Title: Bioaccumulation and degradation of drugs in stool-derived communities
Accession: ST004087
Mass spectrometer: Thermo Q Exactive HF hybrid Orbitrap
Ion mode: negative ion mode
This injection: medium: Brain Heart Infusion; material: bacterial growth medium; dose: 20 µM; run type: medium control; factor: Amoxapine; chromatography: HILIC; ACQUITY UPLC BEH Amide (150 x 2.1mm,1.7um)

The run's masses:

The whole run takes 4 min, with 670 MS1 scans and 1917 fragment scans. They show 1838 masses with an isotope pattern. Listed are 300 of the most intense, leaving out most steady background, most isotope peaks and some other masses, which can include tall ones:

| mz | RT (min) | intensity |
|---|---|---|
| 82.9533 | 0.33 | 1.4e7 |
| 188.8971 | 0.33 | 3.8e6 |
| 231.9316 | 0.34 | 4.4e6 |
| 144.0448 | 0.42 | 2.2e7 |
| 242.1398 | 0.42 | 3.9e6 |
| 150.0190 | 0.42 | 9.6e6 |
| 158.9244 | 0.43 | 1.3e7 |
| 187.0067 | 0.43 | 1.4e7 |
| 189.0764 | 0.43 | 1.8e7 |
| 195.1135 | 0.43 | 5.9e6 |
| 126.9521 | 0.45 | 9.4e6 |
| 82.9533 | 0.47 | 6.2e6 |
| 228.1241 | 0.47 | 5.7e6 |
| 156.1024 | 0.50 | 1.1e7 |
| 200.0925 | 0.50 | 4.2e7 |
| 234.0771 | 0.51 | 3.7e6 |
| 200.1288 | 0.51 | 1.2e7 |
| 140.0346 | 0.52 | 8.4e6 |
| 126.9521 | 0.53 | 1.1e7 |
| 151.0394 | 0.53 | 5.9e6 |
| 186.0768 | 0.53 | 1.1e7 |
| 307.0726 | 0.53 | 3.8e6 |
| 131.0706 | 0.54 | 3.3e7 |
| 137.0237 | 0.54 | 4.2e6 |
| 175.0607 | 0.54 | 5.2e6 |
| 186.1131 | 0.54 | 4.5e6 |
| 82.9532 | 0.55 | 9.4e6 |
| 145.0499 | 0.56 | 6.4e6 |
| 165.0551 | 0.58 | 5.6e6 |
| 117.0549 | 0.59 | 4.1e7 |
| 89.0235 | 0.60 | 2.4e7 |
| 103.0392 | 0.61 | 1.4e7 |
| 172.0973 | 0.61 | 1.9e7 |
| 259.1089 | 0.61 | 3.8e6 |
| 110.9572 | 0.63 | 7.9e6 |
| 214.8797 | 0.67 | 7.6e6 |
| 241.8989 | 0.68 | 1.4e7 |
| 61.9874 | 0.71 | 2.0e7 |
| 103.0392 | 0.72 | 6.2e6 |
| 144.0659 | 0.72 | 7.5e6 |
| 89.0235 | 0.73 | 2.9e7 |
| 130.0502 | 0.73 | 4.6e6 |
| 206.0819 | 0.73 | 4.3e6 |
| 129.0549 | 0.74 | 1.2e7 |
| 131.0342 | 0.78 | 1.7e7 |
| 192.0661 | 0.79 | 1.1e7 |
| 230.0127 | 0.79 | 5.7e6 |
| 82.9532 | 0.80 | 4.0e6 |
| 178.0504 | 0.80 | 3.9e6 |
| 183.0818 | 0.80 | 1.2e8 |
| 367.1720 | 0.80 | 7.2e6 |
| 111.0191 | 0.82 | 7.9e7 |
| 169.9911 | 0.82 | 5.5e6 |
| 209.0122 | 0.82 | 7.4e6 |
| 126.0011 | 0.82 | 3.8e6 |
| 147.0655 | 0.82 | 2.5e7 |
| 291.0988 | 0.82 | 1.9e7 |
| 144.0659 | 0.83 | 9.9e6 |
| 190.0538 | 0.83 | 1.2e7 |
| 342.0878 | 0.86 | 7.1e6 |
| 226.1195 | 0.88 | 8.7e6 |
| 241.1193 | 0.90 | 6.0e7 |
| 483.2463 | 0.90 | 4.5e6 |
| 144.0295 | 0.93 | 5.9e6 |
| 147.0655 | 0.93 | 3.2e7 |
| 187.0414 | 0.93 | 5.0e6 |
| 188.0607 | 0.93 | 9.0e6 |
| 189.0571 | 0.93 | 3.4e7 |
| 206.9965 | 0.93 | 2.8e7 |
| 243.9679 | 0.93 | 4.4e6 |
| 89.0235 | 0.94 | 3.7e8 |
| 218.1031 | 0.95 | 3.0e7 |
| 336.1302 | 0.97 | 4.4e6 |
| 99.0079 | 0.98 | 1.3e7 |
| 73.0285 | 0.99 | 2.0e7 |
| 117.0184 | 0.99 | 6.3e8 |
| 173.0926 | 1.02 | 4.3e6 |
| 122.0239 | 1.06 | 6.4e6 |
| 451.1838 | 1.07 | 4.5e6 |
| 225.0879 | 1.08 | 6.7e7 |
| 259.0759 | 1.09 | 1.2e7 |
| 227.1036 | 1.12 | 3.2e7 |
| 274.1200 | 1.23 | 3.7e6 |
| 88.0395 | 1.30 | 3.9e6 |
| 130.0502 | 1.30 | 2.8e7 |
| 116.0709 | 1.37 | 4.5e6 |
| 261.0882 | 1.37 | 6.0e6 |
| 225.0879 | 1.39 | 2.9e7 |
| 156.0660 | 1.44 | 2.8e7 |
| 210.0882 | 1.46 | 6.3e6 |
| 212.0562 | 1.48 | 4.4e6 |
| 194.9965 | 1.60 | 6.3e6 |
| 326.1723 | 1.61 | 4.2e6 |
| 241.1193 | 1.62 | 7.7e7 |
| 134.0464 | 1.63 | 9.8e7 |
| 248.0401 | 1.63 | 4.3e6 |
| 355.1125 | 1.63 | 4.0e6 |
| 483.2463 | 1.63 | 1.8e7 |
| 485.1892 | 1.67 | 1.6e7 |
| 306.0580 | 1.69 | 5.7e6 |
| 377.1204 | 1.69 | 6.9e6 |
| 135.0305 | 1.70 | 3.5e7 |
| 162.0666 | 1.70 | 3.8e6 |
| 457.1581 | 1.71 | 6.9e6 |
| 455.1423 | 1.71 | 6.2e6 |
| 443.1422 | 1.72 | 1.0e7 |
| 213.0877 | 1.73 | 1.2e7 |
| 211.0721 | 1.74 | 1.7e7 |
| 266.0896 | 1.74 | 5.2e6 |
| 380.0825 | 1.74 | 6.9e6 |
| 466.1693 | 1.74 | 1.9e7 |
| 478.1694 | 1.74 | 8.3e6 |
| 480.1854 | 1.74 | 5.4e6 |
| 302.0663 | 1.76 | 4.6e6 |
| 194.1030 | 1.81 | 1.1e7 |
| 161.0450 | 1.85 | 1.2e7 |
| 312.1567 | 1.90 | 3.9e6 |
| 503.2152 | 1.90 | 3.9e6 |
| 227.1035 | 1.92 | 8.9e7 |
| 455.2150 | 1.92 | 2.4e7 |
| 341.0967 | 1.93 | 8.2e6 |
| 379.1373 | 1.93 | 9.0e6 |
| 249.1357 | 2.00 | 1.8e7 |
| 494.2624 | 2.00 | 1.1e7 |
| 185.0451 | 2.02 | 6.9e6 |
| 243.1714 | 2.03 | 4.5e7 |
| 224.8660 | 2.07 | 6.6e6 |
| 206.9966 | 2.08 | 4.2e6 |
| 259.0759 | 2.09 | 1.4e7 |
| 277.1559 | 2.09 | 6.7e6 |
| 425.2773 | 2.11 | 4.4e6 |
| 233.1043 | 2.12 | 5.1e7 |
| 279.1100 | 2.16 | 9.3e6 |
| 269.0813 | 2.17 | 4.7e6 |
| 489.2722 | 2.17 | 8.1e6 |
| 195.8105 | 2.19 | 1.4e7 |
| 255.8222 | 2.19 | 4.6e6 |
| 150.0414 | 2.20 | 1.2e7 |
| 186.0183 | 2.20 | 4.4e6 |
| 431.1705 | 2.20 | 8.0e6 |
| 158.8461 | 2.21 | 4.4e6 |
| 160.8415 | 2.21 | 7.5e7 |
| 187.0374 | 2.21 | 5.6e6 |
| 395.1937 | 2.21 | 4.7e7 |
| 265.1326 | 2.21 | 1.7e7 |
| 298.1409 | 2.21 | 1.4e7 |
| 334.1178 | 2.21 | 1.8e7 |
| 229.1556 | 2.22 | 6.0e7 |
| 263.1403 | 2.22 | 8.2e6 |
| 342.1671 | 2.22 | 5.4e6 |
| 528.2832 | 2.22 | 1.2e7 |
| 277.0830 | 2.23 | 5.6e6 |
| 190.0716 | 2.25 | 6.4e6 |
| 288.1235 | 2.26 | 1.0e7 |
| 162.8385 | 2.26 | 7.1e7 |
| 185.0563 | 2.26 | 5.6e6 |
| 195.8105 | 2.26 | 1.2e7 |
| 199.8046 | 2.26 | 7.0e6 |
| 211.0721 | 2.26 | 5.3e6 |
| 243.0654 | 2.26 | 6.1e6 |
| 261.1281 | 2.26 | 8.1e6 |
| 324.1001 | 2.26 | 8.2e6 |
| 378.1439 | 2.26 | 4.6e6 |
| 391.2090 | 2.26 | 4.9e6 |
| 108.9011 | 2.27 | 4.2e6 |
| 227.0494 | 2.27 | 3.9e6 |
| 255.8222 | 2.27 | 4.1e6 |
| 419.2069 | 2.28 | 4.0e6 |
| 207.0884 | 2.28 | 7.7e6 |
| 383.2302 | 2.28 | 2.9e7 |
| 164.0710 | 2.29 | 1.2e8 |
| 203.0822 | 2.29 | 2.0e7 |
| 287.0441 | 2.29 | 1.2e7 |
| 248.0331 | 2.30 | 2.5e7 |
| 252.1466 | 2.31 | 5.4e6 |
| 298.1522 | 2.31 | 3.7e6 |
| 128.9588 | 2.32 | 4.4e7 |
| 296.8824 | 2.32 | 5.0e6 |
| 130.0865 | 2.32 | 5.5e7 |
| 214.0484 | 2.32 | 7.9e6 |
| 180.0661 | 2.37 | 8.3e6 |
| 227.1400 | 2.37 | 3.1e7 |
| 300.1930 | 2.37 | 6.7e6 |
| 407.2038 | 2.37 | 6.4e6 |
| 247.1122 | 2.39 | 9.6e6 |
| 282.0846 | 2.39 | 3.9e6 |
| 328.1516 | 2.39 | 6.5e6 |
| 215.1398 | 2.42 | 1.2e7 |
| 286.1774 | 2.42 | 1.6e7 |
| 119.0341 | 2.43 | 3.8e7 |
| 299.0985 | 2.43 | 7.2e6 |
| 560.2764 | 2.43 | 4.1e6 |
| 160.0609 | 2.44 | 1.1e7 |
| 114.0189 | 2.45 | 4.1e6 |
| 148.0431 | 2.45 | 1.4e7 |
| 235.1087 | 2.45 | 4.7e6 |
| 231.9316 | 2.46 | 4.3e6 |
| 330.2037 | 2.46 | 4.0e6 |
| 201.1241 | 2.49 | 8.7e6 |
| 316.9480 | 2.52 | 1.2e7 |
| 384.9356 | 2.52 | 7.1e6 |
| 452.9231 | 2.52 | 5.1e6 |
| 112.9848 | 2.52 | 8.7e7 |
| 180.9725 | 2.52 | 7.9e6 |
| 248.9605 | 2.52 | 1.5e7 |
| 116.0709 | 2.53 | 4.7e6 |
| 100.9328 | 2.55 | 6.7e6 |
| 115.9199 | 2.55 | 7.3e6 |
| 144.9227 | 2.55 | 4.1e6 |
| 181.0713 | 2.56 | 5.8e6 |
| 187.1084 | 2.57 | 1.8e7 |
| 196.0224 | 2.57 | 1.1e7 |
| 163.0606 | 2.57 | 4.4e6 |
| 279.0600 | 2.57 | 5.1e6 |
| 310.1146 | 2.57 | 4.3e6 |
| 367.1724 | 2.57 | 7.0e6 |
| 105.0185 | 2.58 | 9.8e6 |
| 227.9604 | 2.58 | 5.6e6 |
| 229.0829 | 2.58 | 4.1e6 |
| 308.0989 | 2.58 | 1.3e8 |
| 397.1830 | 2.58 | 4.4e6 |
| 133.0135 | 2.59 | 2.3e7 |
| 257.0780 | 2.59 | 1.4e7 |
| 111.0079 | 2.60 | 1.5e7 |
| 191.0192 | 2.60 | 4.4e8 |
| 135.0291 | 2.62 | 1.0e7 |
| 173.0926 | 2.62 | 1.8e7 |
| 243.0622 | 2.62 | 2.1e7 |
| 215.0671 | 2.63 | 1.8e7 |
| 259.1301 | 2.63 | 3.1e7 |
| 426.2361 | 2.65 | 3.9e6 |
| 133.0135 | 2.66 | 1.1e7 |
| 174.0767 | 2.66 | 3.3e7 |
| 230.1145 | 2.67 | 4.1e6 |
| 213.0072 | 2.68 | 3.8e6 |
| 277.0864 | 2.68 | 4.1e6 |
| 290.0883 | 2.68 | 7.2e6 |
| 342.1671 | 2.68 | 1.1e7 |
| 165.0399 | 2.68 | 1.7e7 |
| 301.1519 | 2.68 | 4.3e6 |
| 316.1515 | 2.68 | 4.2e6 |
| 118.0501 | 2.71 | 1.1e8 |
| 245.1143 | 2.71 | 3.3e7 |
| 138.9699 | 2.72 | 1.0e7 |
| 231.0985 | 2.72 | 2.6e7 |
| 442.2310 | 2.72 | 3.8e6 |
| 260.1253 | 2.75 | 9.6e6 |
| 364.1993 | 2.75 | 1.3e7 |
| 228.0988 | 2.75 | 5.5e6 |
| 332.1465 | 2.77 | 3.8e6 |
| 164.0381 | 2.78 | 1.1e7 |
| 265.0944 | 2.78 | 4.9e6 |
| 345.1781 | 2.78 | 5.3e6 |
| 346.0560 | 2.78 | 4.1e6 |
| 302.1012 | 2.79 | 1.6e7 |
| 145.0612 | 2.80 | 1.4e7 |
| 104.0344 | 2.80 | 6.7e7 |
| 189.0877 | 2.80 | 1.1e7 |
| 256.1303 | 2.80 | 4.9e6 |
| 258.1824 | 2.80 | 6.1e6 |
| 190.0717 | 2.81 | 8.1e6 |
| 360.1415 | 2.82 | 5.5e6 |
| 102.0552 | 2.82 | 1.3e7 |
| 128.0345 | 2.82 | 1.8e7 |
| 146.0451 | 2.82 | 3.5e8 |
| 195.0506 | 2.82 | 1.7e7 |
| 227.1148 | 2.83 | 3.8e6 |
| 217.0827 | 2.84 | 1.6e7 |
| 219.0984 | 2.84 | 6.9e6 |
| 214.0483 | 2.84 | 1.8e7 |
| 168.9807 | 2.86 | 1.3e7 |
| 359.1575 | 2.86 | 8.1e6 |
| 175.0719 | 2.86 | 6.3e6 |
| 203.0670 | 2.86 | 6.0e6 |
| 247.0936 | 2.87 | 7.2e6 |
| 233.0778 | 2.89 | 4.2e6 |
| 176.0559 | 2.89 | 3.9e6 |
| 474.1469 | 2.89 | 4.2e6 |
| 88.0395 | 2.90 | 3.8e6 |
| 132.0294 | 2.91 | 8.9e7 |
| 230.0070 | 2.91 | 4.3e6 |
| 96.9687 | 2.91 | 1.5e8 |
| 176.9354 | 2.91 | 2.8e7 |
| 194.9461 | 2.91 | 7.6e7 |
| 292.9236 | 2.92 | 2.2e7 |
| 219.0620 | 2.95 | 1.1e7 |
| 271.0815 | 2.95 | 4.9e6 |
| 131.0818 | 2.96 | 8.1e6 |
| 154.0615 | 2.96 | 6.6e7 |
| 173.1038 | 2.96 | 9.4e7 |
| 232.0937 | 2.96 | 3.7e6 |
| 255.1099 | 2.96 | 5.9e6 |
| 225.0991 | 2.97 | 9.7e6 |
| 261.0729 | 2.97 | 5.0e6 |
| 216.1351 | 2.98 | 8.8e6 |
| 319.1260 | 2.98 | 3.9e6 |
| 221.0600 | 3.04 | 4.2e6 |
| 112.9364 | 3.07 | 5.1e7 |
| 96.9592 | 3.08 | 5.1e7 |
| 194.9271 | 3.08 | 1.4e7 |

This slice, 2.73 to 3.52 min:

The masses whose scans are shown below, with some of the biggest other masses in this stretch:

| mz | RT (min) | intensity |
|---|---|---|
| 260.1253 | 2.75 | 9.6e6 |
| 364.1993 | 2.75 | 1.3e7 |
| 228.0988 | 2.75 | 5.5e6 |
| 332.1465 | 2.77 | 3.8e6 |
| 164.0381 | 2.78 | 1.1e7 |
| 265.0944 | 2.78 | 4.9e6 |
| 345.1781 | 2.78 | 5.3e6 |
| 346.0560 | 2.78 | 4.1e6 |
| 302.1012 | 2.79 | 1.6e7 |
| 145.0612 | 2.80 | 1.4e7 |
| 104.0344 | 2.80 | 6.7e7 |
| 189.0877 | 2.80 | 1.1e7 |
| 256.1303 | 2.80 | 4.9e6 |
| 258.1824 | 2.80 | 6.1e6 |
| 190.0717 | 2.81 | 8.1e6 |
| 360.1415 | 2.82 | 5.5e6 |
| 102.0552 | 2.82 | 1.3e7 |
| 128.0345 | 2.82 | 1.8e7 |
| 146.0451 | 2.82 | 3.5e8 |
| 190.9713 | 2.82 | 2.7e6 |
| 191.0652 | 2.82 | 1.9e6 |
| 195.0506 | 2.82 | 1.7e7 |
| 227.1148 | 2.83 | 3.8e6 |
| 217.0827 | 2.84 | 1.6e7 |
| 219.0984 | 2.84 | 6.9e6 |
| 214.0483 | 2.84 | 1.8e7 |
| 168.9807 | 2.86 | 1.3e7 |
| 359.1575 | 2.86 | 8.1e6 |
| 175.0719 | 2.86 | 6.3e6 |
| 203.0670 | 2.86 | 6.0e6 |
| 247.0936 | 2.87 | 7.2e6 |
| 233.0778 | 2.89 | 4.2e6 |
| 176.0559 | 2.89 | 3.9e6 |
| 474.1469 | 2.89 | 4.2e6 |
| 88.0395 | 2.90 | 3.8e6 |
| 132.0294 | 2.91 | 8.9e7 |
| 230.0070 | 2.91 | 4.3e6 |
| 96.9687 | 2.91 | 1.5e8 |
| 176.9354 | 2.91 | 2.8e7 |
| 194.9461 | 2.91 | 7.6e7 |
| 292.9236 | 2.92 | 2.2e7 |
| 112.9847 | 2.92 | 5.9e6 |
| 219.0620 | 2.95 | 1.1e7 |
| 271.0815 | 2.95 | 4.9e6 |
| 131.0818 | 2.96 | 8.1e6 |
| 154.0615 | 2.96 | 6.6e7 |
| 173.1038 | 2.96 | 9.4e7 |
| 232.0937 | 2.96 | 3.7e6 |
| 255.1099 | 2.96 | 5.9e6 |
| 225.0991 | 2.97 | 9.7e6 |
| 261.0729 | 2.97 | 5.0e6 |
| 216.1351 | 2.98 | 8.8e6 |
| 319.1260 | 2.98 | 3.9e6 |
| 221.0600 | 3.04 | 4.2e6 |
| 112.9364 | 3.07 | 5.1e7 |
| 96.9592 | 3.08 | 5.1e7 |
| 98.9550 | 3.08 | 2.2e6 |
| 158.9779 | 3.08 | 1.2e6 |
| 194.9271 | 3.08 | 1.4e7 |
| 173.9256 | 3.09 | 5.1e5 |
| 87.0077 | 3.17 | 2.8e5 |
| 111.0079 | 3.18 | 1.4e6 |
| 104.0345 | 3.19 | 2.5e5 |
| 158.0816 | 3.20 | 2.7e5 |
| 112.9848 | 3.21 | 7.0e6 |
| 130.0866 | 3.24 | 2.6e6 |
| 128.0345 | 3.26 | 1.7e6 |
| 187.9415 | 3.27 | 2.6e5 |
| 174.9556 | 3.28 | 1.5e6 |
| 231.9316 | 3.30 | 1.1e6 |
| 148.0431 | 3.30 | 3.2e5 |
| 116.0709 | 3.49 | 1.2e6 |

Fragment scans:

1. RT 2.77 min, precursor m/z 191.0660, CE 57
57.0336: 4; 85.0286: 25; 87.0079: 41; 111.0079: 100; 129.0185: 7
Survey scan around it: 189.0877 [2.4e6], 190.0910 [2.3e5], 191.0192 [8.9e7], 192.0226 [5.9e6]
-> Tentative composition C6H11N2O5-. Estimated probability 0.80. The spectrum may be mixed.
Fragment ions: 57.0336 = C3H5O-; 85.0286 = C4H5O2-; 87.0079 = C3H3O3-; 111.0079 = C5H3O3-; 129.0185 = C5H5O4-

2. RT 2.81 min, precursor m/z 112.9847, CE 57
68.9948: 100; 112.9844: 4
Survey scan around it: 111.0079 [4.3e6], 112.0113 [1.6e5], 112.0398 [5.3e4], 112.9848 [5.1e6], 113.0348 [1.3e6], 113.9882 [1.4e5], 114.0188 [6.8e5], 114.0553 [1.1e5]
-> Tentatively Trifluoroacetic acid, O=C(O)C(F)(F)F (C2HF3O2, [M-H]-). Estimated probability 0.60.
Possible structures for C2HF3O2 [M-H]- (probability): Trifluoroacetic acid, O=C(O)C(F)(F)F 0.60; something else 0.40
Fragment ions: 68.9948 = CF3-; 112.9844 = C2F3O2- precursor

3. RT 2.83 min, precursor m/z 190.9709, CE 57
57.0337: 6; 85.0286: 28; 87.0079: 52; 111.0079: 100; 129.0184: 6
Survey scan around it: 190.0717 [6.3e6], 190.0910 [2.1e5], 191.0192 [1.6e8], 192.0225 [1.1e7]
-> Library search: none. Formula: undetermined. The spectrum may be mixed.

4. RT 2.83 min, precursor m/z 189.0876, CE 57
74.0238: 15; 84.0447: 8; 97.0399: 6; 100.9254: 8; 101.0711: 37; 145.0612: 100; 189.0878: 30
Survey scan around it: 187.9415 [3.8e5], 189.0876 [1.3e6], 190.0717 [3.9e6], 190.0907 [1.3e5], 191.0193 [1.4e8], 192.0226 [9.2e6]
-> [M-H]- of C7H14N2O4; a weak lead is alanyl-threonine, CC(N)C(=O)NC(C(=O)O)C(C)O or something close to it. Estimated probability 0.68.
Fragment ions: 74.0238 = C2H4NO2-; 84.0447 = C4H6NO-; 97.0399 = C4H5N2O-; 101.0711 = C4H9N2O-; 145.0612 = C5H9N2O3-; 189.0878 = C7H13N2O4- precursor

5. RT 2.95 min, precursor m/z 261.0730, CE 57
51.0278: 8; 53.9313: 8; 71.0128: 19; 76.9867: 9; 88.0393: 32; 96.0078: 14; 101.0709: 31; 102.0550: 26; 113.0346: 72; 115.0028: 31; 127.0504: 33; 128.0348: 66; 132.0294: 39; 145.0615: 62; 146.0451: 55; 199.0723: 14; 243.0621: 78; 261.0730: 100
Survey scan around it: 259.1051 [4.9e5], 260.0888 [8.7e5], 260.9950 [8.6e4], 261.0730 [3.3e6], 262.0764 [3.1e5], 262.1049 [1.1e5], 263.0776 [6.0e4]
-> [M-H]- of C9H14N2O7; a weak lead is Asp-Glu, NC(CC(=O)O)C(=O)NC(CCC(=O)O)C(=O)O or something close to it. Estimated probability 0.56.
Fragment ions: 71.0128 = C3H3O2-; 88.0393 = C3H6NO2-; 96.0078 = C4H2NO2-; 101.0709 = C4H9N2O-; 102.0550 = C4H8NO2-; 113.0346 = C4H5N2O2-; 115.0028 = C4H3O4-; 127.0504 = C5H7N2O2-; 128.0348 = C5H6NO3-; 132.0294 = C4H6NO4-; 145.0615 = C5H9N2O3-; 146.0451 = C5H8NO4-; 199.0723 = C8H11N2O4-; 243.0621 = C9H11N2O6-; 261.0730 = C9H13N2O7- precursor

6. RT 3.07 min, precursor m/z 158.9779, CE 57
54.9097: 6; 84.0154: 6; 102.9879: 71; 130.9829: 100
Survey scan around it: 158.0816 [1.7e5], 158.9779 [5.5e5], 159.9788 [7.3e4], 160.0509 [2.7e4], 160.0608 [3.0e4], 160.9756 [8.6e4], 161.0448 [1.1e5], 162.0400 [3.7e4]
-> Likely magnesium adduct ion: MgC3H3O6-. This scan alone may not settle the call. Estimated probability 0.84.

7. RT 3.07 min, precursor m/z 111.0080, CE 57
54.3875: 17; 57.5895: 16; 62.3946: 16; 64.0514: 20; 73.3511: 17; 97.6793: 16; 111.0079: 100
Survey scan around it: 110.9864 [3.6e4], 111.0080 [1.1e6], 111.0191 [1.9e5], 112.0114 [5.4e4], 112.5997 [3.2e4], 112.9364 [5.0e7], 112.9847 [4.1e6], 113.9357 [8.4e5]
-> Composition C5H3O3-; not identified further. This scan alone may not settle the call.

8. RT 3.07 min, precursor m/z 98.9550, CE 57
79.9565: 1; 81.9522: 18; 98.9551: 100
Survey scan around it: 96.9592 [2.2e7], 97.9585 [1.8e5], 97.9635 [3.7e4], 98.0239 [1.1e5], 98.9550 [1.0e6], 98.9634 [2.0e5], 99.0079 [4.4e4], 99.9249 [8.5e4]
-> Reads as inorganic or metal-containing ion. This scan alone may not settle the call. Estimated probability 0.78.

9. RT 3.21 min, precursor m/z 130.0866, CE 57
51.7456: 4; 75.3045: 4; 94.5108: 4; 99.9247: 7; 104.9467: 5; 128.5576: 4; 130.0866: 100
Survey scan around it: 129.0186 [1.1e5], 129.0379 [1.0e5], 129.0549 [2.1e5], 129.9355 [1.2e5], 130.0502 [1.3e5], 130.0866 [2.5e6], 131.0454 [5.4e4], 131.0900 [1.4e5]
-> Tentative composition C6H12NO2-. This scan alone may not settle the call.

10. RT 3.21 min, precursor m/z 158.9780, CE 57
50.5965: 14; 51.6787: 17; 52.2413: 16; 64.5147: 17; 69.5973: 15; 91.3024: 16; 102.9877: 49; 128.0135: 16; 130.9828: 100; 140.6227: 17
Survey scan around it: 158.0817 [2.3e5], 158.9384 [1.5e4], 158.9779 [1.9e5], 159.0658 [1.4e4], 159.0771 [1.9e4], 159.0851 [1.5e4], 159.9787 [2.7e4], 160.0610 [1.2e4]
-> Likely magnesium adduct ion: MgC3H3O6-. This scan alone may not settle the call. Estimated probability 0.84.

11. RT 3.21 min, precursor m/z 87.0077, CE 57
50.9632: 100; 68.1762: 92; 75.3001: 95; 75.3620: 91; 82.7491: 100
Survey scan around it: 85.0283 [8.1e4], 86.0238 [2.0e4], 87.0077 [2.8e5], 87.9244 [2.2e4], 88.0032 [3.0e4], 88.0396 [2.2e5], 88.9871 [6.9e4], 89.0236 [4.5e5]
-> Tentative composition C3H3O3-. Another ion of the same compound would help confirm this. Some main peaks are unassigned, so the spectrum may be mixed.

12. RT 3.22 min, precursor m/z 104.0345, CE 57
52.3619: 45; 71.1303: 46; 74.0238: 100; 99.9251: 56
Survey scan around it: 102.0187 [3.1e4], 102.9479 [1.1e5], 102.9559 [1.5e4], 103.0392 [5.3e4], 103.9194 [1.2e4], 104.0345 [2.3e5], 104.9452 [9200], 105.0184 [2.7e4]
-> Composition C3H6NO3-; not identified further. This scan alone may not settle the call. Some main peaks are unassigned, so the spectrum may be mixed.

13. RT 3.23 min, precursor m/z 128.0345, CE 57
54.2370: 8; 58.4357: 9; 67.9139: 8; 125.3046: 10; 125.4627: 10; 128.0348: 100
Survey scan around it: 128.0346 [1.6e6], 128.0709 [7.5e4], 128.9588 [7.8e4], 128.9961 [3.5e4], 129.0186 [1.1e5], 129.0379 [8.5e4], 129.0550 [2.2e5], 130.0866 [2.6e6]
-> Composition C5H6NO3-; not identified further. This scan alone may not settle the call.

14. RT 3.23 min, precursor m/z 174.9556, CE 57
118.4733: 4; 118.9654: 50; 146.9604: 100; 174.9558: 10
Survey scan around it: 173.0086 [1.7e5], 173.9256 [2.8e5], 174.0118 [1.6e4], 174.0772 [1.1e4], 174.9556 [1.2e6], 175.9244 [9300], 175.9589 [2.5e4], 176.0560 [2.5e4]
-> Reads as inorganic or metal-containing ion. This scan alone may not settle the call. Estimated probability 0.78.

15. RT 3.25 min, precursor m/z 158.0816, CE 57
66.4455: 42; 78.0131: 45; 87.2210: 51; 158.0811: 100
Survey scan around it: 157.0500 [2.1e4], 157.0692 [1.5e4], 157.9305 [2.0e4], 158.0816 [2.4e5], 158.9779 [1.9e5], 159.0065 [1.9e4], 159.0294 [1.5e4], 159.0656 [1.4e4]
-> Tentative composition C7H12NO3-. This scan alone may not settle the call. Some main peaks are unassigned, so the spectrum may be mixed.

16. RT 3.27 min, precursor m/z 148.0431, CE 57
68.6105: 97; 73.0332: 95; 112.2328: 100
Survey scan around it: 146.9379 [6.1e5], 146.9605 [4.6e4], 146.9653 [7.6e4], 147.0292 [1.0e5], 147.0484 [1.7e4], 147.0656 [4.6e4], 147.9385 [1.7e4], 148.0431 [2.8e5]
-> Tentative composition C5H8NO4-. What was isolated is the M+2 isotope of that ion.

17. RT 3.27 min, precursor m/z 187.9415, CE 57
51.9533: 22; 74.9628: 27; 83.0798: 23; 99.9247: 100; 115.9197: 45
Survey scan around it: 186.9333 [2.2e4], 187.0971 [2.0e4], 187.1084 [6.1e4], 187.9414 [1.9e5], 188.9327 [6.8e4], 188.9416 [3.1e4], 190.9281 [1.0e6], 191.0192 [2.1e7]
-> Reads as inorganic or metal-containing ion. Estimated probability 0.65.

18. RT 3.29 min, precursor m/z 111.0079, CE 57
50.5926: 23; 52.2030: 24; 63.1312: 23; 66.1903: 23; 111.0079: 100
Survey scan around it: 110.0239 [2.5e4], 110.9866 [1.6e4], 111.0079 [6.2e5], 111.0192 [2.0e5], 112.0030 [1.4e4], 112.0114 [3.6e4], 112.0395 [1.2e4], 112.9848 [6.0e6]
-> Composition C5H3O3-; not identified further. This scan alone may not settle the call.

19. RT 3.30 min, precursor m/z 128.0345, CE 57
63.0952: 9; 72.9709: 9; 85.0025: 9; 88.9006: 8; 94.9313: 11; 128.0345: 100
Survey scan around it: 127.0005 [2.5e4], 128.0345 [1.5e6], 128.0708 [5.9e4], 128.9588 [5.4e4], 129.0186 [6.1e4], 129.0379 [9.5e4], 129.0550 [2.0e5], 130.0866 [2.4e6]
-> Tentative composition C5H6NO3-.

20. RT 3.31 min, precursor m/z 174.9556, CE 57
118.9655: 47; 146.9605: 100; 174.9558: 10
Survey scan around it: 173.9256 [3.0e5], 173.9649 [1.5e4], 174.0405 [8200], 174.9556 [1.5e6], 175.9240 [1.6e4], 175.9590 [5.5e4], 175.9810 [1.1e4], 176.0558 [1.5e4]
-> Reads as inorganic or metal-containing ion. This scan alone may not settle the call. Estimated probability 0.78.

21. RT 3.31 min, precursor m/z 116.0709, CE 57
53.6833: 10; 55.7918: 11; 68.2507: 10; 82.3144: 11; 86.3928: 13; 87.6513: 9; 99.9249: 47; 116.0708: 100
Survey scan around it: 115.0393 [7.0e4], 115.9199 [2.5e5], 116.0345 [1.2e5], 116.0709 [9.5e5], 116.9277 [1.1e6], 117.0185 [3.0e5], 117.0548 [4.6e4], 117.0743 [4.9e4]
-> Composition C5H10NO2-; not identified further. This scan alone may not settle the call.

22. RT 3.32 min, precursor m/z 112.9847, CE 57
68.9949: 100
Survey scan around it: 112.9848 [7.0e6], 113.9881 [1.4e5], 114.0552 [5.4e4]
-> Likely Trifluoroacetic acid, O=C(O)C(F)(F)F (C2HF3O2, [M-H]-). Estimated probability 0.77. Likely class: Carboxylic acids and derivatives. This scan alone may not settle the call.
Possible structures for C2HF3O2 [M-H]- (probability): Trifluoroacetic acid, O=C(O)C(F)(F)F 0.77; something else 0.23
Fragment ions: 68.9949 = CF3-

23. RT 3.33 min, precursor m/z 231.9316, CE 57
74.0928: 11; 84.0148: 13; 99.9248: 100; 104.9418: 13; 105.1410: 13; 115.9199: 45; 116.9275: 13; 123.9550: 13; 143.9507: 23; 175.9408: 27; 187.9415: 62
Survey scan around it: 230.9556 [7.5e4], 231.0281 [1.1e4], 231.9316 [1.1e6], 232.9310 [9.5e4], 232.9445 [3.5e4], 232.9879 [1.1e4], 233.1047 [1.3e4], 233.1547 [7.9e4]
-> Reads as inorganic or metal-containing ion. Estimated probability 0.80.

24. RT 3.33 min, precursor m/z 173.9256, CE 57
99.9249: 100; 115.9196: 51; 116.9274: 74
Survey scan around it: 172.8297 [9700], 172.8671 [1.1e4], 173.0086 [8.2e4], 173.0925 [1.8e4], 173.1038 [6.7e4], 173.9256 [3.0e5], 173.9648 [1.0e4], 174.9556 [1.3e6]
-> Reads as metal adduct ion. Estimated probability 0.86.

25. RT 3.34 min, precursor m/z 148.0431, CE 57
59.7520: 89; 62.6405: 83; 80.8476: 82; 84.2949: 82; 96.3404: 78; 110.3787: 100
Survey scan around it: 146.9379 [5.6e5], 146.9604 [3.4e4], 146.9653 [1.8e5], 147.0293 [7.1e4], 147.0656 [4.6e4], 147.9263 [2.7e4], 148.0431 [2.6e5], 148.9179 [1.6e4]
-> Tentative composition C5H8NO4-. What was isolated is the M+2 isotope of that ion.

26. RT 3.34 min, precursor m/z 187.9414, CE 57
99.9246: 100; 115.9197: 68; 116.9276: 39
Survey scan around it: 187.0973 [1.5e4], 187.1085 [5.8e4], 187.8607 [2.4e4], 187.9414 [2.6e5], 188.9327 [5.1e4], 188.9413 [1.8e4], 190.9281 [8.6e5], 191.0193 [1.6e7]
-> Reads as inorganic or metal-containing ion. Estimated probability 0.80.

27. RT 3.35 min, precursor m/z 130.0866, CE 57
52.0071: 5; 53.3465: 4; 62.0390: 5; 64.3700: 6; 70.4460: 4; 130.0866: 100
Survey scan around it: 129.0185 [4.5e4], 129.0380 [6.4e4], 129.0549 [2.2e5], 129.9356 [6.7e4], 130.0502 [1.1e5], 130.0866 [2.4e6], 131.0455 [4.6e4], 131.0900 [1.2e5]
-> Tentative composition C6H12NO2-. This scan alone may not settle the call.

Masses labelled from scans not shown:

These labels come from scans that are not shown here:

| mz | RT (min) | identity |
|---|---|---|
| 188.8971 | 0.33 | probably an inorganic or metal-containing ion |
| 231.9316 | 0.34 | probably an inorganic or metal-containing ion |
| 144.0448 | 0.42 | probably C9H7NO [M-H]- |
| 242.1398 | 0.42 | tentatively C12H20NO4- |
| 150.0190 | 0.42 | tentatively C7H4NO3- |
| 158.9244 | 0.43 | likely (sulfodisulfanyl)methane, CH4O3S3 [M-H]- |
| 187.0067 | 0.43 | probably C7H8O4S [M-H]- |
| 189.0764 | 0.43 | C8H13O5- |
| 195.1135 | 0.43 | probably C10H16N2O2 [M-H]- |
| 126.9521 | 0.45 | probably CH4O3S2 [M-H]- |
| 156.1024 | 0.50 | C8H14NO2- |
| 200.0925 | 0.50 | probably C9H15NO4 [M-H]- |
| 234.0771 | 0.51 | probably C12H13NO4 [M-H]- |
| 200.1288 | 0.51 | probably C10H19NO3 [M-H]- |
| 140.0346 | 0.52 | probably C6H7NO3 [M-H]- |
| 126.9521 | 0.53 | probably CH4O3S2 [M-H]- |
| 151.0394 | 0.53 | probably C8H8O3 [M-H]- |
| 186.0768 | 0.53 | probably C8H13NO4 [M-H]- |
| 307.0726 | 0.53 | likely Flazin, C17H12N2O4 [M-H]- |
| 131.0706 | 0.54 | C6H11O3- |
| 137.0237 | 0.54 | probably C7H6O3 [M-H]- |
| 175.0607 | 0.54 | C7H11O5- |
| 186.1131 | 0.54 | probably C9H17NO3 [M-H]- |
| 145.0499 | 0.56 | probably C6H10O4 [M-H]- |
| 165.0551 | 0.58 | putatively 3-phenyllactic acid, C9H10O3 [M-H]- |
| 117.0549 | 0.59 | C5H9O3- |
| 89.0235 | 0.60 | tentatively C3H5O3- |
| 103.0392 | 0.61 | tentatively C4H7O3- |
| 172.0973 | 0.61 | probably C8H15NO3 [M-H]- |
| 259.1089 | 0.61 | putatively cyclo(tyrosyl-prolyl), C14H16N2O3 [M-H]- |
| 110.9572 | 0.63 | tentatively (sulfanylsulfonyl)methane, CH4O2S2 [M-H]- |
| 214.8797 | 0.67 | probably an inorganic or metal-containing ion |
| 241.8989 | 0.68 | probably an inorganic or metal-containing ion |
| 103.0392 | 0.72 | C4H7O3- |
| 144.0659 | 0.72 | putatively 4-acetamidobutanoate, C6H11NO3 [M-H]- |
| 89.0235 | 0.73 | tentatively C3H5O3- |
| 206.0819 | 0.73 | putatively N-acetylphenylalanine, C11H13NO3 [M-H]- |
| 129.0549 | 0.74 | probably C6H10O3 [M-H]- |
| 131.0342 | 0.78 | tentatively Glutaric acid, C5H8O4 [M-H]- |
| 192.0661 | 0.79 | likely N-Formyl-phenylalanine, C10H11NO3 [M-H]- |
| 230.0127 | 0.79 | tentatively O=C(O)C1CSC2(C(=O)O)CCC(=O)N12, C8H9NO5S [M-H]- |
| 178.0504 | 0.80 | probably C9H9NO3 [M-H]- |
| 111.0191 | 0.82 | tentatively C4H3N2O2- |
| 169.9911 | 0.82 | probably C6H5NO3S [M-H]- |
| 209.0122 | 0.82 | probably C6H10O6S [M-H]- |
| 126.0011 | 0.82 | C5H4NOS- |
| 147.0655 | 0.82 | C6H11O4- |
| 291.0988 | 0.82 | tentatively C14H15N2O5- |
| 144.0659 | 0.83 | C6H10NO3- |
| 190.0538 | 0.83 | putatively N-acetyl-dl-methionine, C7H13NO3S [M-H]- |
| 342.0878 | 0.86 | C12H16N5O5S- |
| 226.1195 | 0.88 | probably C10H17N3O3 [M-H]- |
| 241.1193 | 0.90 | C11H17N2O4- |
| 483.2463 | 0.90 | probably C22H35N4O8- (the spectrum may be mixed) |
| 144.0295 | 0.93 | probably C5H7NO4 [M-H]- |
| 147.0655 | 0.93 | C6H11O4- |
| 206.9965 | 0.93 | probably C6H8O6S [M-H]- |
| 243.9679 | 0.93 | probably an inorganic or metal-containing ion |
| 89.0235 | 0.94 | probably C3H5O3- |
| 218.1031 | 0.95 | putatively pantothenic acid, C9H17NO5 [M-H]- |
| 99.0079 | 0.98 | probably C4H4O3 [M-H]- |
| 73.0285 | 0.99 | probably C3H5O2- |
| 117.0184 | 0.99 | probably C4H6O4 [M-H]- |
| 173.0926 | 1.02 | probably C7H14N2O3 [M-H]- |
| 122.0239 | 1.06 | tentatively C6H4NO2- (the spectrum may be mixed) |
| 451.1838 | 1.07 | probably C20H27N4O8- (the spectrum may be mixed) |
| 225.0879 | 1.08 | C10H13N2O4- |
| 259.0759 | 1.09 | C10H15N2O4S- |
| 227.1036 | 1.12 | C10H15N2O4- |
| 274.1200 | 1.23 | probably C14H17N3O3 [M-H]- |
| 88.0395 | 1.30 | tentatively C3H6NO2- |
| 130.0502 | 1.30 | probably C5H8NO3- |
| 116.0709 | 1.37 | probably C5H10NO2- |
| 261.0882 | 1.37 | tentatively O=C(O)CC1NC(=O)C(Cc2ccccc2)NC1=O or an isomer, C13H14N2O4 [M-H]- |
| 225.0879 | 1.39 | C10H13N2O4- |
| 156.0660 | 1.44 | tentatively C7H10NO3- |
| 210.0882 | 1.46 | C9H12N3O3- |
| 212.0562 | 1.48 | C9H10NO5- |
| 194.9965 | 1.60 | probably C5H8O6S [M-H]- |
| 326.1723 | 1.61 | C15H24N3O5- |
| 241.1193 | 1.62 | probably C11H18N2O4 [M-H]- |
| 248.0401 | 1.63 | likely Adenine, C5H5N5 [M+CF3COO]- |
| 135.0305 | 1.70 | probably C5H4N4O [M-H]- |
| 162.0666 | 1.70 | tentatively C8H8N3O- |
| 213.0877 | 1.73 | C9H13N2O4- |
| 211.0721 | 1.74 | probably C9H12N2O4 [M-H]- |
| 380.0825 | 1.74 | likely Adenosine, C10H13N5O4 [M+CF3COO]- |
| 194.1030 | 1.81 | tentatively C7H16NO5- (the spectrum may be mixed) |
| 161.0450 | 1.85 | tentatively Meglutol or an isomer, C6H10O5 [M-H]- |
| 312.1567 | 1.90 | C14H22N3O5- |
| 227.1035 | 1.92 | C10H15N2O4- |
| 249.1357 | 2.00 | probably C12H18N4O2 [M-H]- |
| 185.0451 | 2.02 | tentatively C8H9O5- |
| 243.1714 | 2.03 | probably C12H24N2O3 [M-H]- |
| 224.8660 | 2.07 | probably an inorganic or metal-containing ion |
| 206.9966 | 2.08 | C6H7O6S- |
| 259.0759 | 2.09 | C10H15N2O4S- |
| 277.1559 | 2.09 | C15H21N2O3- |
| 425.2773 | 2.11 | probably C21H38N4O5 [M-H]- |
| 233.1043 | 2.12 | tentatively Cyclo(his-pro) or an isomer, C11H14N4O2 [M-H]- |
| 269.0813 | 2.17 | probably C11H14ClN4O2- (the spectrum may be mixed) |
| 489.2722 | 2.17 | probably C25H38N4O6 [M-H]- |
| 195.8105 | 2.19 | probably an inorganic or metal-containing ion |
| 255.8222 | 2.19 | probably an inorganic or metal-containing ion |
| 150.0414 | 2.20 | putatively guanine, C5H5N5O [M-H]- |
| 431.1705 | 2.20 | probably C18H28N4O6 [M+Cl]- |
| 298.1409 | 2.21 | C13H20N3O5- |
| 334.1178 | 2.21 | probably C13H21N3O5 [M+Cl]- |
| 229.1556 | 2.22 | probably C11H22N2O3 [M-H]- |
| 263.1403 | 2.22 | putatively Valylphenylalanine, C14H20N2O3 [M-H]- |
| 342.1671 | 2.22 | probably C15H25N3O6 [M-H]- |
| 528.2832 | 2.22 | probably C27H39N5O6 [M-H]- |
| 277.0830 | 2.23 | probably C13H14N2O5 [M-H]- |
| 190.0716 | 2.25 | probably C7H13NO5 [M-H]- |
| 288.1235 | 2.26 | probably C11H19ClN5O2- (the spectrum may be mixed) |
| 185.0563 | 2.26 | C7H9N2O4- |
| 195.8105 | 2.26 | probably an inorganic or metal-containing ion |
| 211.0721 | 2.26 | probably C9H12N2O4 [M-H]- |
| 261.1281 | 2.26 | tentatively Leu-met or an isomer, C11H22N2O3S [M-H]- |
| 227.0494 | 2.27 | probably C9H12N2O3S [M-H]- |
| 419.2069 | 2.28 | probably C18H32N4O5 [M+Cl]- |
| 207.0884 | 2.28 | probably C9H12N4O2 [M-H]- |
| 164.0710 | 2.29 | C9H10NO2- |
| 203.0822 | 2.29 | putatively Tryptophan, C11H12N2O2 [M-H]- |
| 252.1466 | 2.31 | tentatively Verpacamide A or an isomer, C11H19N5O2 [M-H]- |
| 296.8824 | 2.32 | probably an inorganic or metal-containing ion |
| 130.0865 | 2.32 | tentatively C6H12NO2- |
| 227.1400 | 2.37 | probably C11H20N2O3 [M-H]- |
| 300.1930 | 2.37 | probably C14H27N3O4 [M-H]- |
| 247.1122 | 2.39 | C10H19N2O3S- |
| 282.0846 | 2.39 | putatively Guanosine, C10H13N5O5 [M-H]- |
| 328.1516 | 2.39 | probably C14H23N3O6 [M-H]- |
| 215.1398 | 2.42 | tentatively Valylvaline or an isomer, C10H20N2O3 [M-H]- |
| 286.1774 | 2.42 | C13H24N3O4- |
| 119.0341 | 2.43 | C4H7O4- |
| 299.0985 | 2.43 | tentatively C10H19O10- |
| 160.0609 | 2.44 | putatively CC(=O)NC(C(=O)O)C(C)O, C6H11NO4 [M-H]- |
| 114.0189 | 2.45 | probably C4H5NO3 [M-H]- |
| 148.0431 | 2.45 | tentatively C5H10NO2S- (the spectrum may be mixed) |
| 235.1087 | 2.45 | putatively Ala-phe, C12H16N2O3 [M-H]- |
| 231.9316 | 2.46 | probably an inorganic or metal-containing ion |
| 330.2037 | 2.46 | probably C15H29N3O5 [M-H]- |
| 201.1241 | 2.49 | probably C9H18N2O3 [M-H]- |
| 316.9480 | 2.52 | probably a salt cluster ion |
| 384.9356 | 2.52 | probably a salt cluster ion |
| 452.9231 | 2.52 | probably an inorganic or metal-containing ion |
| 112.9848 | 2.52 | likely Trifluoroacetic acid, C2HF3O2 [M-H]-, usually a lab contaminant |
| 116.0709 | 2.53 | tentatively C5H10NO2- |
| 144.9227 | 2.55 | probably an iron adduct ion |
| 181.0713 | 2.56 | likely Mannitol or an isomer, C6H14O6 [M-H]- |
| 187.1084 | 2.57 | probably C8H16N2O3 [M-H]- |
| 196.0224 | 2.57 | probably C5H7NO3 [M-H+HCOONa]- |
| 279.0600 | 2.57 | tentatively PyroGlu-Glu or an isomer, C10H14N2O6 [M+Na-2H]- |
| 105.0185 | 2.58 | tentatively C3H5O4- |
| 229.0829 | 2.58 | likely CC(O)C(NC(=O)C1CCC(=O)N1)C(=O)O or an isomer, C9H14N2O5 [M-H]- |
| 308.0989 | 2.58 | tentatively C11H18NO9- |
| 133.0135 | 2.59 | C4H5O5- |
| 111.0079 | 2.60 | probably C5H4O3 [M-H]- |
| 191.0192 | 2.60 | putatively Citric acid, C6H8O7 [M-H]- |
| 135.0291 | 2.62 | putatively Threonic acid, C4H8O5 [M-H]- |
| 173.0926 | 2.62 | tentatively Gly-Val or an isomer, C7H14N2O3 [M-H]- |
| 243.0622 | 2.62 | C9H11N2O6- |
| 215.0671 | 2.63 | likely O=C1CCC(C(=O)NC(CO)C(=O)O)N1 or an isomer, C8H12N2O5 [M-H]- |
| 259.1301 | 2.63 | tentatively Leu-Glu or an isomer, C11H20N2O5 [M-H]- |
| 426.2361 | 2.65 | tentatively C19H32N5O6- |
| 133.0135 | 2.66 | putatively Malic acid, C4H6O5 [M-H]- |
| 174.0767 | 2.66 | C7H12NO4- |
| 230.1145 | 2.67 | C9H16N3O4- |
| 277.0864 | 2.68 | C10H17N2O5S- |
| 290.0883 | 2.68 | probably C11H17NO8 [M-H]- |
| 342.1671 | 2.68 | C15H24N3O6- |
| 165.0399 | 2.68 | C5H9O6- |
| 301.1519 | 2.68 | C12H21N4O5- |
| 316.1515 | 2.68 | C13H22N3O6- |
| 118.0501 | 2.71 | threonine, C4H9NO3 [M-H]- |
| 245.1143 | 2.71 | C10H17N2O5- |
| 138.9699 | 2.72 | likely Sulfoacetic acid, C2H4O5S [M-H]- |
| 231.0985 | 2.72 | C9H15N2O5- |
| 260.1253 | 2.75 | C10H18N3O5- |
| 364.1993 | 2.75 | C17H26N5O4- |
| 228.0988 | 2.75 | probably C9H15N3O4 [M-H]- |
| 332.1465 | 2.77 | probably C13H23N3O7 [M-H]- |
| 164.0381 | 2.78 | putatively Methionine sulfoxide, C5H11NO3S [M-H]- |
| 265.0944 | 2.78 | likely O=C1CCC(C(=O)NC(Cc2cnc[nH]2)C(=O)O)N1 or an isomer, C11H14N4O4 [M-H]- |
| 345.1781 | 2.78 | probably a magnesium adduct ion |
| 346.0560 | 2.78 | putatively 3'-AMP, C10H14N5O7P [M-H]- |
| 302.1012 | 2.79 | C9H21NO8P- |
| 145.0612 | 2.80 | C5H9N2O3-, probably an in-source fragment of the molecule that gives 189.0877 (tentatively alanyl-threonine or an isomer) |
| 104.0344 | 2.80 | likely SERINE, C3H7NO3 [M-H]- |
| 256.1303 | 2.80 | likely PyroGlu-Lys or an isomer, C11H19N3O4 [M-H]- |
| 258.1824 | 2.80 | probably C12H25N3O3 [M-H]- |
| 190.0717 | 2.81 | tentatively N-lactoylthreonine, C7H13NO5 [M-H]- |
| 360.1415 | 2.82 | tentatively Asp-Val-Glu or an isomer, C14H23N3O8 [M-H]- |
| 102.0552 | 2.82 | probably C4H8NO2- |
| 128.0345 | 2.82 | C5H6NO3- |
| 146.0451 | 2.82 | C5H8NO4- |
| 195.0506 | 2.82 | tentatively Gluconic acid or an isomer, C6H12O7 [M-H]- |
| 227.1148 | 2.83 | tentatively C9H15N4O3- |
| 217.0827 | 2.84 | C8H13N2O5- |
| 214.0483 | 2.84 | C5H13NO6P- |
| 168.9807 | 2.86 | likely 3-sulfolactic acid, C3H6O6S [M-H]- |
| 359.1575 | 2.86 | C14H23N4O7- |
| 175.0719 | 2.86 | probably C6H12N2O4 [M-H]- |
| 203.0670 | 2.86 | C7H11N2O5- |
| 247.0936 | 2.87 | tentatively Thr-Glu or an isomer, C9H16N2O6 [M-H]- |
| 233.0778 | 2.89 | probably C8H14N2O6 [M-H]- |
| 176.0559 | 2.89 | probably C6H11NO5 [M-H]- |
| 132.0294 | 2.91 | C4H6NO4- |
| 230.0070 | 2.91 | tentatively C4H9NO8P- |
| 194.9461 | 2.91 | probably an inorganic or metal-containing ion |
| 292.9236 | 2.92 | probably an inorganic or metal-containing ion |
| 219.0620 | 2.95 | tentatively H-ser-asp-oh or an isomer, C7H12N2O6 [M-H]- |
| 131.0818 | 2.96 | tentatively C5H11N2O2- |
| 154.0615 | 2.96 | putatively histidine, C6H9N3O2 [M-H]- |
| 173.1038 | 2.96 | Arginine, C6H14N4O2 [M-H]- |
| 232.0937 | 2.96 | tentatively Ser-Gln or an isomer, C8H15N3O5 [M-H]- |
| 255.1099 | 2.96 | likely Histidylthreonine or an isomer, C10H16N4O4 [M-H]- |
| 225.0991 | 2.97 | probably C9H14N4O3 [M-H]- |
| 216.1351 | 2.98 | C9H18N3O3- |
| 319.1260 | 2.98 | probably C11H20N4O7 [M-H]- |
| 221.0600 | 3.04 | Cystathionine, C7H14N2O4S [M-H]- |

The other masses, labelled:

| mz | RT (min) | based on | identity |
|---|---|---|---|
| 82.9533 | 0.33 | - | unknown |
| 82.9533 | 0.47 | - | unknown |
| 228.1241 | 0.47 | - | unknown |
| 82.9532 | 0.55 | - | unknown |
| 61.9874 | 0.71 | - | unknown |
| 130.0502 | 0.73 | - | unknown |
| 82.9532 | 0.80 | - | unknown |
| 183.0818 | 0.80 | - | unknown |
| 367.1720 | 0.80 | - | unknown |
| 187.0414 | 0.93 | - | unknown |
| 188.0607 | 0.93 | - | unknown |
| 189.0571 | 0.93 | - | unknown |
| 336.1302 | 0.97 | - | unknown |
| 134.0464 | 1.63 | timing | probably [M-H]- of the molecule that gives 248.0401 (likely Adenine) |
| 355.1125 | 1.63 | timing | probably [M+CF3COO]- of the molecule that gives 241.1193 (C11H18N2O4) |
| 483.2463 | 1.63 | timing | probably [2M-H]- of the molecule that gives 241.1193 (C11H18N2O4) |
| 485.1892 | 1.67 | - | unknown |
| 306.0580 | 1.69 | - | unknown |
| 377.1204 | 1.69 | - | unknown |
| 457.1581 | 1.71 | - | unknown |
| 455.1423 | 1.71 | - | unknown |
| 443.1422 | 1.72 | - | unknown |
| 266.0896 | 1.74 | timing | probably [M-H]- of the molecule that gives 380.0825 (likely Adenosine) |
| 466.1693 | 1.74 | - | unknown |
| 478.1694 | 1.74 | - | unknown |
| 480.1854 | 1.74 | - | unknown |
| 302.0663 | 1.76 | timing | probably [M+Cl]- of the molecule that gives 380.0825 (likely Adenosine) |
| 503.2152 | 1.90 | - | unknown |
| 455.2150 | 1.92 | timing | probably [2M-H]- of the molecule that gives 227.1035 (C10H16N2O4) |
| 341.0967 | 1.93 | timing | probably [M+CF3COO]- of the molecule that gives 227.1035 (C10H16N2O4) |
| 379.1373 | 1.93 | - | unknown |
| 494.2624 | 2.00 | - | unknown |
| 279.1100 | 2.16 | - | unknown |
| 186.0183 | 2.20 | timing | probably [M+Cl]- of the molecule that gives 150.0414 (putatively guanine) |
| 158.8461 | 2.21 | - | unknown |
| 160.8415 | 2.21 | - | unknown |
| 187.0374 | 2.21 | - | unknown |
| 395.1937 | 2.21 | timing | probably [M-H]- of the molecule that gives 431.1705 (C18H28N4O6) |
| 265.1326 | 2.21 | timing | probably [M+Cl]- of the molecule that gives 229.1556 (C11H22N2O3) |
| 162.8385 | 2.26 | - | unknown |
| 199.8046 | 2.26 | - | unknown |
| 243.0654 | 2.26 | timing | probably [M+Cl]- of the molecule that gives 207.0884 (C9H12N4O2) |
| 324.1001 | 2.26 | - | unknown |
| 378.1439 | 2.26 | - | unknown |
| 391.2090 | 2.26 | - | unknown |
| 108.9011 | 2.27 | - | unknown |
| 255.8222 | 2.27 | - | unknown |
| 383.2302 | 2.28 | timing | probably [M-H]- of the molecule that gives 419.2069 (C18H32N4O5) |
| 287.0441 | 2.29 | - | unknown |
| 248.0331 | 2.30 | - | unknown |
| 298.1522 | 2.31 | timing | probably [M+HCOO]- of the molecule that gives 252.1466 (tentatively Verpacamide A or an isomer) |
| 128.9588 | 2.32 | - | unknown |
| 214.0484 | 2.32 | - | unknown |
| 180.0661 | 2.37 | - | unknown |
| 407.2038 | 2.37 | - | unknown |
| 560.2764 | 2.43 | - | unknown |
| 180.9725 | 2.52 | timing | probably [M-H+HCOONa]- of the molecule that gives 112.9848 (likely Trifluoroacetic acid), usually a lab contaminant |
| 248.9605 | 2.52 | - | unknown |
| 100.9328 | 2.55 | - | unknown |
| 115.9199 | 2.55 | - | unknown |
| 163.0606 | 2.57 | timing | probably [M-H-H2O]- of the molecule that gives 181.0713 (likely Mannitol or an isomer) |
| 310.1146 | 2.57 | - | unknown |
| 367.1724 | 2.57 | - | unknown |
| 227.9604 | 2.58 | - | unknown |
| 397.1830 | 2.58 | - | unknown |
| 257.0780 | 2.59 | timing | probably [M-H]- of the molecule that gives 279.0600 (tentatively PyroGlu-Glu or an isomer) |
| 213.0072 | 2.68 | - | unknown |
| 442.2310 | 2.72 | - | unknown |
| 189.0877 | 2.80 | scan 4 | tentatively alanyl-threonine or an isomer, C7H14N2O4 [M-H]- |
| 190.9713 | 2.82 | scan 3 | unknown |
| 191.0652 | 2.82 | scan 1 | tentatively C6H11N2O5- (the spectrum may be mixed) |
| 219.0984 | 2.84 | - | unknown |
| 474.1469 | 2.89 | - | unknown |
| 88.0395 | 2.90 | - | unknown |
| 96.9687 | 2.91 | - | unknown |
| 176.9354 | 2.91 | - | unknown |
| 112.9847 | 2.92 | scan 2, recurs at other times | tentatively Trifluoroacetic acid, C2HF3O2 [M-H]-, usually a lab contaminant (perhaps background, or a peak's tail) |
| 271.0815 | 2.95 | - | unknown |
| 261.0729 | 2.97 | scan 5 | tentatively Asp-Glu or an isomer, C9H14N2O7 [M-H]- |
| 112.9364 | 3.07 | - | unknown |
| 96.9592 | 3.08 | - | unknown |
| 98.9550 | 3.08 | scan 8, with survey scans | probably an isotope peak of 96.9592 |
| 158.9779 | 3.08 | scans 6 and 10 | probably a magnesium adduct ion |
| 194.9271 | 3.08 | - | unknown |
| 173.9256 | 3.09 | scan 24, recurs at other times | probably a metal adduct ion (perhaps background, or a peak's tail) |
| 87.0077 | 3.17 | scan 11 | tentatively C3H3O3- (the spectrum may be mixed) |
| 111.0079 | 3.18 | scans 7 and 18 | probably C5H3O3- |
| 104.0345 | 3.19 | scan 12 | probably C3H6NO3- (the spectrum may be mixed) |
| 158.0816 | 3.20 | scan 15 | tentatively C7H12NO3- (the spectrum may be mixed) |
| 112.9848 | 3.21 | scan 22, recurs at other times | likely Trifluoroacetic acid, C2HF3O2 [M-H]-, usually a lab contaminant (perhaps background, or a peak's tail) |
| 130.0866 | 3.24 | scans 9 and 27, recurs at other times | tentatively C6H12NO2- (perhaps background, or a peak's tail) |
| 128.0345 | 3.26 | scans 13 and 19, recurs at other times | probably C5H6NO3- (perhaps background, or a peak's tail) |
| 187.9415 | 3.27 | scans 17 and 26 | probably an inorganic or metal-containing ion |
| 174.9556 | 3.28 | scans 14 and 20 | probably an inorganic or metal-containing ion |
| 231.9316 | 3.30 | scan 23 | probably an inorganic or metal-containing ion |
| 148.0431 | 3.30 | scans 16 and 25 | perhaps an isotope peak of C5H8NO4- |
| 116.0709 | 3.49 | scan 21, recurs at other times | probably C5H10NO2- (perhaps background, or a peak's tail) |

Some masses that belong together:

- At 1.62 min, 3 masses probably come from one molecule, C11H18N2O4: 241.1193 [M-H]-, 355.1125 [M+CF3COO]- and 483.2463 [2M-H]-.
- At 1.63 min, 2 masses probably come from one molecule, likely Adenine (C5H5N5): 248.0401 [M+CF3COO]- and 134.0464 [M-H]-.
- At 1.74 min, 3 masses probably come from one molecule, likely Adenosine (C10H13N5O4): 380.0825 [M+CF3COO]-, 266.0896 [M-H]- and 302.0663 [M+Cl]-.
- At 1.92 min, 3 masses probably come from one molecule, C10H16N2O4: 227.1035 [M-H]-, 341.0967 [M+CF3COO]- and 455.2150 [2M-H]-.
- At 2.20 min, 2 masses probably come from one molecule, putatively guanine (C5H5N5O): 150.0414 [M-H]- and 186.0183 [M+Cl]-.
- At 2.20 min, 2 masses probably come from one molecule, C18H28N4O6: 431.1705 [M+Cl]- and 395.1937 [M-H]-.
- At 2.22 min, 2 masses probably come from one molecule, C11H22N2O3: 229.1556 [M-H]- and 265.1326 [M+Cl]-.
- At 2.28 min, 2 masses probably come from one molecule, C18H32N4O5: 419.2069 [M+Cl]- and 383.2302 [M-H]-.
- At 2.28 min, 2 masses probably come from one molecule, C9H12N4O2: 207.0884 [M-H]- and 243.0654 [M+Cl]-.
- At 2.31 min, 2 masses probably come from one molecule, tentatively Verpacamide A or an isomer (C11H19N5O2): 252.1466 [M-H]- and 298.1522 [M+HCOO]-.
- At 2.52 min, 2 masses probably come from one molecule, likely Trifluoroacetic acid (C2HF3O2), usually a lab contaminant: 112.9848 [M-H]- and 180.9725 [M-H+HCOONa]-.
- At 2.56 min, 2 masses probably come from one molecule, likely Mannitol or an isomer (C6H14O6): 181.0713 [M-H]- and 163.0606 [M-H-H2O]-.
- At 2.57 min, 2 masses probably come from one molecule, tentatively PyroGlu-Glu or an isomer (C10H14N2O6): 279.0600 [M+Na-2H]- and 257.0780 [M-H]-.
- At 2.80 min, 2 masses probably come from one molecule, tentatively alanyl-threonine or an isomer (C7H14N2O4): 189.0877 [M-H]- and 145.0612 fragment.